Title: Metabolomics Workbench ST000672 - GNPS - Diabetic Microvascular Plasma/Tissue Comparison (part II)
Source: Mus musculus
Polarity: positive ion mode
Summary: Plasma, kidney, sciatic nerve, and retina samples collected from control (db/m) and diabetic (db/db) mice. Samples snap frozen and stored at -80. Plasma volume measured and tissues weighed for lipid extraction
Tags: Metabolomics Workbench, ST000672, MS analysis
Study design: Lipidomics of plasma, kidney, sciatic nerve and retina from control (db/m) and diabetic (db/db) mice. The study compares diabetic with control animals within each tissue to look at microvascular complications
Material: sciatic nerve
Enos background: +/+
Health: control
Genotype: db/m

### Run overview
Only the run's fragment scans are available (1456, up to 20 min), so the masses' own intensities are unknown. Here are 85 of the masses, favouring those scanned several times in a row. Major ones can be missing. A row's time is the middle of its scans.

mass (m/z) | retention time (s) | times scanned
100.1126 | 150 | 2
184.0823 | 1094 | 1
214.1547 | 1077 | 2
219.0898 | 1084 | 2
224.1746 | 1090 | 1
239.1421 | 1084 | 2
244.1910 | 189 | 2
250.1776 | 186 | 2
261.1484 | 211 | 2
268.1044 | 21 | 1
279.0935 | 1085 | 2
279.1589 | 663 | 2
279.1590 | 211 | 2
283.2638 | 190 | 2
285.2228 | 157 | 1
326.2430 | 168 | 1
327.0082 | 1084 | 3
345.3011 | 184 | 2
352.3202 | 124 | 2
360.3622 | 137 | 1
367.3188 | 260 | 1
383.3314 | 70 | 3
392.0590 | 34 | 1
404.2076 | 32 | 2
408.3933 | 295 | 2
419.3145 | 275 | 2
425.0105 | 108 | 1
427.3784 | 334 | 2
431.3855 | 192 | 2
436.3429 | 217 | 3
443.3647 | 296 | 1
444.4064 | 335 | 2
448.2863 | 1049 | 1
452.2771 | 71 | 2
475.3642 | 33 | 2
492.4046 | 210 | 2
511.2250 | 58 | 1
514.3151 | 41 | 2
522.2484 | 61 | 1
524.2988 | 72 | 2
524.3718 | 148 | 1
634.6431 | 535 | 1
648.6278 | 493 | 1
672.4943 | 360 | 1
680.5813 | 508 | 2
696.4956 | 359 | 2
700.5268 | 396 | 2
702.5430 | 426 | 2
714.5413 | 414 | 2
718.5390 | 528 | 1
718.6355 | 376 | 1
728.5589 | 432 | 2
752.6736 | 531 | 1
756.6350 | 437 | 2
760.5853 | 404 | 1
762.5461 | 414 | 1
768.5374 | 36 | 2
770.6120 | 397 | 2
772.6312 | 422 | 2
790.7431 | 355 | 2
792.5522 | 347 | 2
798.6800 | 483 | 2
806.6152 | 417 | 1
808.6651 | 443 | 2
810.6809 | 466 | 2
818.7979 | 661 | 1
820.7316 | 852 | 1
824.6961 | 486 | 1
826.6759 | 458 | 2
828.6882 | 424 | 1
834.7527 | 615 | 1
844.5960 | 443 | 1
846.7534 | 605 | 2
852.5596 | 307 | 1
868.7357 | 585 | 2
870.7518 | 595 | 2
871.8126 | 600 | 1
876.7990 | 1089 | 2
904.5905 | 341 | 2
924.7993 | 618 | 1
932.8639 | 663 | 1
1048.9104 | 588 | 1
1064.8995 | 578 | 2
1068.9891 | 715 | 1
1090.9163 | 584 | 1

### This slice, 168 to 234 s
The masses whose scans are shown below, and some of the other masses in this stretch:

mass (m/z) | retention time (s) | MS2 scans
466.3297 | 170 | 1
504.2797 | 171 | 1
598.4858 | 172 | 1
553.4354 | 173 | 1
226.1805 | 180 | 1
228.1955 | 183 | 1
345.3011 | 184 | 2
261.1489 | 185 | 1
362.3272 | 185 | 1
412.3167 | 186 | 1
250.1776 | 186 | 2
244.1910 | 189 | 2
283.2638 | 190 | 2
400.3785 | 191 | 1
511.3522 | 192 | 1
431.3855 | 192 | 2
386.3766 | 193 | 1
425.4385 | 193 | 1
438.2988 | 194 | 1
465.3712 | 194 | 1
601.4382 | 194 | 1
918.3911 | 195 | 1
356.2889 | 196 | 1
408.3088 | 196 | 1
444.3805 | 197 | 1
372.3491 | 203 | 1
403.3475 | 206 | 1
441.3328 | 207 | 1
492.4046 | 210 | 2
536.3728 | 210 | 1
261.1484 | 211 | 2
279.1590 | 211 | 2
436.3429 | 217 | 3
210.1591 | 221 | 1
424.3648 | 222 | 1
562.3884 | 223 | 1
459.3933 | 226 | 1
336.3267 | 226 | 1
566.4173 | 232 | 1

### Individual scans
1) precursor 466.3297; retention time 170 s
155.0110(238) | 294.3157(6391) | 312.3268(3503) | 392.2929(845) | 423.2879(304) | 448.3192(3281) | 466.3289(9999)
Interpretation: C23H49NO6P+; most likely C23H48NO6P as [M+H]+. No structure assigned. Estimated probability 0.98.
Peaks:
- 294.3157: C20H40N+
- 312.3268: C20H42NO+
- 392.2929: C20H43NO4P+ (loss of C3H6O2)
- 423.2879: C21H44O6P+ (loss of C2H5N)
- 448.3192: C23H47NO5P+ (loss of H2O)
- 466.3289: precursor

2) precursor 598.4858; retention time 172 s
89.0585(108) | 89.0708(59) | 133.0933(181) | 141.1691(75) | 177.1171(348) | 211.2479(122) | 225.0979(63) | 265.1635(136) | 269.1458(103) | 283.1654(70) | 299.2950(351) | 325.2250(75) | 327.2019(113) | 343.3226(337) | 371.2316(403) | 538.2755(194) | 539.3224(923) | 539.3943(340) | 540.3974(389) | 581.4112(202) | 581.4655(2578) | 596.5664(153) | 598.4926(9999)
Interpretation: C31H68NO9+; most likely C31H64O9 as [M+NH4]+. No structure assigned. A better scan would help confirm this. Estimated probability 0.81.
Ranked candidates for C31H64O9 [M+NH4]+:
- CCCCCCCCCCCCCCCOCCOCCOCCOCCOCCOCCOCCOCCO (40%)
- CC(C)CCCC(C)CCCC(C)CCOCCOCCOCCOCCOCCOCCOCCOCCO (4%)
- something else (56%)
Peaks:
- 265.1635: C12H25O6+
- 299.2950: C19H39O2+
- 327.2019: C14H31O8+
- 581.4655: C31H65O9+ (loss of NH3)
- 598.4926: precursor

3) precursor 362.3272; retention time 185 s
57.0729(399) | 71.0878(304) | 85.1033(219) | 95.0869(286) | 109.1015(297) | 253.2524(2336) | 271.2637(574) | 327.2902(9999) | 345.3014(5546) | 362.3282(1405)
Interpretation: Probably MG 17:0, C20H40O4, as [M+NH4]+. Estimated probability 0.83.
Peaks:
- 253.2524: C17H33O+
- 271.2637: C17H35O2+ (loss of C3H9NO2)
- 327.2902: C20H39O3+ (loss of H2O + NH3)
- 345.3014: C20H41O4+ (loss of NH3)
- 362.3282: precursor

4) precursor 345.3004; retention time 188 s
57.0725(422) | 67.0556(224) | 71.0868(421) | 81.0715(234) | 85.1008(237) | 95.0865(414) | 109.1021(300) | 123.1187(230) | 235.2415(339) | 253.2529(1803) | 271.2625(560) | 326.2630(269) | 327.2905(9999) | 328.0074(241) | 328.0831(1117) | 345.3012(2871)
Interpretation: Appears at about the same time as scan 3, and the two masses fit one molecule, C20H40O4, as [M+NH4]+ there and [M+H]+ here. The ion is then C20H41O4+.
Peaks:
- 71.0868: C5H11+
- 95.0865: C7H11+
- 253.2529: C17H33O+ (loss of C3H8O3)
- 271.2625: C17H35O2+ (loss of C3H6O2)
- 327.2905: C20H39O3+ (loss of H2O)
- 345.3012: precursor

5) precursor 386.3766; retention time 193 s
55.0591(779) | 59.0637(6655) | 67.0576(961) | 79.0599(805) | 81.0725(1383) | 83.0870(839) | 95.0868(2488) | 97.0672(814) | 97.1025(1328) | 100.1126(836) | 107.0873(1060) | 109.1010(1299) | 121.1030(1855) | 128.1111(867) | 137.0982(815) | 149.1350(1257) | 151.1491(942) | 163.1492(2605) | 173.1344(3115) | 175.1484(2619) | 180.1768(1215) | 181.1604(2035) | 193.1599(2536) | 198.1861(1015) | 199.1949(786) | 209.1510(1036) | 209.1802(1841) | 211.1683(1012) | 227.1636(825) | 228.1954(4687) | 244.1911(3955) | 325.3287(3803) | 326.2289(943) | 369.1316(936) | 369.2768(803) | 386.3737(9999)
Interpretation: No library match. No formula scored well. Low-mass fragments fit 163.1492 C12H19+, 151.1491 C11H19+, 109.1010 C8H13+, 100.1126 C6H14N+, 97.1025 C7H13+, 95.0868 C7H11+.

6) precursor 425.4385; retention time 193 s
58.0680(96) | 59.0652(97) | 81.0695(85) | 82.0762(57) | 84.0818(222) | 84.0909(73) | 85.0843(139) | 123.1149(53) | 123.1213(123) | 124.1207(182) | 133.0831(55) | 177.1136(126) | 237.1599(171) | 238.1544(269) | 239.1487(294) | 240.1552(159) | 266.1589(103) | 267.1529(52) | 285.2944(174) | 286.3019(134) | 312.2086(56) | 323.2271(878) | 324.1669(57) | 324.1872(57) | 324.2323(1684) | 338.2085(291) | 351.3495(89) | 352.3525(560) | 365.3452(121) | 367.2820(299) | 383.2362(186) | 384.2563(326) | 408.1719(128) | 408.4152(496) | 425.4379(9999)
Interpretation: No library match. No formula scored well. Mass differences fit NH3 to 408.4152. Low-mass fragments fit 84.0818 C5H10N+, 81.0695 C6H9+.

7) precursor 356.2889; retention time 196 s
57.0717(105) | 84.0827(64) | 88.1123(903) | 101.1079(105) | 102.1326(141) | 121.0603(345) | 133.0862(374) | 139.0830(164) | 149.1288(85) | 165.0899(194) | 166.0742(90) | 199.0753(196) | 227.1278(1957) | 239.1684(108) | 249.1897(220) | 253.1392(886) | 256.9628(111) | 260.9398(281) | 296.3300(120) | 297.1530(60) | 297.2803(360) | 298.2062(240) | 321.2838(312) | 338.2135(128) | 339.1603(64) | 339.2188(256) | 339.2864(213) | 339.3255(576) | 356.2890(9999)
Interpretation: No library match. No formula scored well. Low-mass fragments fit 101.1079 C5H13N2+, 88.1123 C5H14N+.

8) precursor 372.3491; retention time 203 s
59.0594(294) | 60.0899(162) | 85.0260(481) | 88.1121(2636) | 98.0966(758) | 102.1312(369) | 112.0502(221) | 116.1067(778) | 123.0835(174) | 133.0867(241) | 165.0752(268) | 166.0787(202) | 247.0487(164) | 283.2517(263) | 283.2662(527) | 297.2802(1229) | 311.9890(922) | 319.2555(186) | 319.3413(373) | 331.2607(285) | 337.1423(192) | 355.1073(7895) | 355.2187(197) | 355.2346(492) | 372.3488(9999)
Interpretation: Ion formula probably C22H46NO3+.

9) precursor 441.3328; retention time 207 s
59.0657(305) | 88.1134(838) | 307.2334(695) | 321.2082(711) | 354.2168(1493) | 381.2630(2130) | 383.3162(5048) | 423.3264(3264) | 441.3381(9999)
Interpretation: Ion formula probably C29H45O3+. A better scan would help confirm this.

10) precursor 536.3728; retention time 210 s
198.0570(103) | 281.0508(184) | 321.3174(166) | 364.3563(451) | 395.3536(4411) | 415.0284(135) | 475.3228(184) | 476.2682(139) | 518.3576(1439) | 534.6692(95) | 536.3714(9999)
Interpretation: LPE 22:1, C27H54NO7P, [M+H]+; lysophosphatidylethanolamine by its class-specific fragments. The chain is known only by its carbons and double bonds.
Peaks:
- 364.3563: C24H46NO+
- 395.3536: C25H47O3+
- 475.3228: C25H48O6P+ (loss of C2H7NO)
- 536.3714: precursor

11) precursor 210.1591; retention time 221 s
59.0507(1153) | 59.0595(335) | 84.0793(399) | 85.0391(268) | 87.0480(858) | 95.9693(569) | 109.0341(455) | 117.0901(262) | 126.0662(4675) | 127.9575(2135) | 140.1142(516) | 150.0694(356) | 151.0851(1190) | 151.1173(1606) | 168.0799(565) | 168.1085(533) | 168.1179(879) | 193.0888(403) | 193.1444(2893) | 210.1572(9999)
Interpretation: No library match. No formula scored well. Mass differences fit C3H9N to 151.0851. Low-mass fragments fit 85.0391 C3H5N2O+, 59.0595 C2H7N2+.

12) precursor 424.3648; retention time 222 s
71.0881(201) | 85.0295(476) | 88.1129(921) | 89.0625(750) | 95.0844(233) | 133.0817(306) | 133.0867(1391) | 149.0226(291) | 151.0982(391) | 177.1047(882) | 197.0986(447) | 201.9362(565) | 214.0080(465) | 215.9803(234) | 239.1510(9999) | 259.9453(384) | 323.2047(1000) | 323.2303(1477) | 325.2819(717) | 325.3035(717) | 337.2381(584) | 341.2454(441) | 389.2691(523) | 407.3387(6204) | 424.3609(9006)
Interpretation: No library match. No formula scored well. Mass differences fit NH3 to 407.3387. Low-mass fragments fit 133.0867 C6H13O3+, 88.1129 C5H14N+.

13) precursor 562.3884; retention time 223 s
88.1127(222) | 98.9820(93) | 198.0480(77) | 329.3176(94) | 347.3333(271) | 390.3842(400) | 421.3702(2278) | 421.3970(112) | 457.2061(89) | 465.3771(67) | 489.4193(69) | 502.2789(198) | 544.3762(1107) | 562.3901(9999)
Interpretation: LPE 24:2, C29H56NO7P, [M+H]+; lysophosphatidylethanolamine by its class-specific fragments.
Peaks:
- 88.1127: C5H14N+
- 347.3333: C24H43O+
- 421.3702: C27H49O3+
- 544.3762: C29H55NO6P+ (loss of H2O)
- 562.3901: precursor

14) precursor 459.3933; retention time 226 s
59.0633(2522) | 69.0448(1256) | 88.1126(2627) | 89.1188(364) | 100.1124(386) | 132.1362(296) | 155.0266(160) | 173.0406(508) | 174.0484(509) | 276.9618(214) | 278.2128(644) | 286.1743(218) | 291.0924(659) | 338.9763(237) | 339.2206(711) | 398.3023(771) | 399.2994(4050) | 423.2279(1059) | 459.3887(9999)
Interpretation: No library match. No formula scored well. Low-mass fragments fit 100.1124 C6H14N+, 88.1126 C5H14N+, 69.0448 C3H5N2+.

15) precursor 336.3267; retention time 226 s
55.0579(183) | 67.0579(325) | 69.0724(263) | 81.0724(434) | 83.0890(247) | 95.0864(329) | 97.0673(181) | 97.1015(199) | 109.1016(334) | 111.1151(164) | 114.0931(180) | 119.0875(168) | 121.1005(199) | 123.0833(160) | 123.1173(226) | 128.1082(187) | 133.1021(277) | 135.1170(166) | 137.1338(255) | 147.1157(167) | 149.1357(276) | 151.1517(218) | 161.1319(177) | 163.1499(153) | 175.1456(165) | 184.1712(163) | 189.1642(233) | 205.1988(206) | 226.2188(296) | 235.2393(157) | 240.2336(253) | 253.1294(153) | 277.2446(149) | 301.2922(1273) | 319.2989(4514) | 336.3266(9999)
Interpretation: Ion formula C22H42NO+; adduct and structure open. Estimated probability 0.99.
Peaks:
- 95.0864: C7H11+
- 97.1015: C7H13+
- 109.1016: C8H13+
- 121.1005: C9H13+
- 123.1173: C9H15+
- 128.1082: C7H14NO+
- 133.1021: C10H13+
- 137.1338: C10H17+
- 240.2336: C15H30NO+ (loss of C7H12)
- 319.2989: C22H39O+ (loss of NH3)
- 336.3266: precursor

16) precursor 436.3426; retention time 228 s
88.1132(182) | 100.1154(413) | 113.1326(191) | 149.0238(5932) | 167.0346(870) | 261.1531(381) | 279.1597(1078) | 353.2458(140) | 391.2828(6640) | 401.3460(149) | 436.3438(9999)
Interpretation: C26H46NO4+; most likely C26H42O4 as [M+NH4]+. No structure assigned. Estimated probability 0.94.
Peaks:
- 149.0238: C8H5O3+
- 167.0346: C8H7O4+
- 279.1597: C16H23O4+
- 391.2828: C24H39O4+ (loss of C2H7N)
- 436.3438: precursor

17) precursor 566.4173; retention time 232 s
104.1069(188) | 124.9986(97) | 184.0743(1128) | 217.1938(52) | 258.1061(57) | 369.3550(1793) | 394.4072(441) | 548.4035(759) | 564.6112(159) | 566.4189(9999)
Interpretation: lysophosphatidylcholine; LPC 21:0; C29H60NO7P; [M+H]+. Branching and the place of the chain on the backbone are not determined.
Peaks:
- 104.1069: C5H14NO+
- 184.0743: C5H15NO4P+
- 369.3550: C27H45+
- 394.4072: C26H52NO+
- 566.4189: precursor

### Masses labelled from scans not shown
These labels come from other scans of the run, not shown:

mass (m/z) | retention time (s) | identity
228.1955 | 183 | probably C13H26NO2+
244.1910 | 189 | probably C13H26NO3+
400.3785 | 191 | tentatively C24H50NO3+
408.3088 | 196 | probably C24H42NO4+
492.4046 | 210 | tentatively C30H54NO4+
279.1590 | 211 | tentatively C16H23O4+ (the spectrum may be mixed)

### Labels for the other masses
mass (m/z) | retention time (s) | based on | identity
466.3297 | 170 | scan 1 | probably C23H48NO6P [M+H]+
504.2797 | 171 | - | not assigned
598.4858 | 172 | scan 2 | probably C31H64O9 [M+NH4]+
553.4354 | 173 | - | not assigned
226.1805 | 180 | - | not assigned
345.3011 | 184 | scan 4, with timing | probably [M+H]+ of the molecule that gives 362.3272 (likely MG 17:0)
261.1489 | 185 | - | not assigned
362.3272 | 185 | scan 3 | likely MG 17:0, C20H40O4 [M+NH4]+
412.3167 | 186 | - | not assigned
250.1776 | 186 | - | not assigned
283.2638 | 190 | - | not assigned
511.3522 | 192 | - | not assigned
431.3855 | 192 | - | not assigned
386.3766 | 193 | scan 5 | not assigned
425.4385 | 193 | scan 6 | not assigned
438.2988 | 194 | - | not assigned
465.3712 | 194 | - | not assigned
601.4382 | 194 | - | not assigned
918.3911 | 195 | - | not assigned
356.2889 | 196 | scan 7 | not assigned
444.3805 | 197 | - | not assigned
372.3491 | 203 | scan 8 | tentatively C22H46NO3+
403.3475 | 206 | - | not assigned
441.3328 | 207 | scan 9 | tentatively C29H45O3+
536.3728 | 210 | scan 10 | LPE 22:1, C27H54NO7P [M+H]+
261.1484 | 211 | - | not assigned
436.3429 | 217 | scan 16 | probably C26H42O4 [M+NH4]+
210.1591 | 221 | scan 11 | not assigned
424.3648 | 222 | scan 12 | not assigned
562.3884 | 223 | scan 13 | LPE 24:2, C29H56NO7P [M+H]+
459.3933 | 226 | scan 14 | not assigned
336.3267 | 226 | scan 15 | C22H42NO+
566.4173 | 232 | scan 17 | LPC 21:0, C29H60NO7P [M+H]+

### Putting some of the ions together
- At 185 s, 2 masses probably come from one molecule, likely MG 17:0 (C20H40O4): 362.3272 [M+NH4]+ and 345.3011 [M+H]+.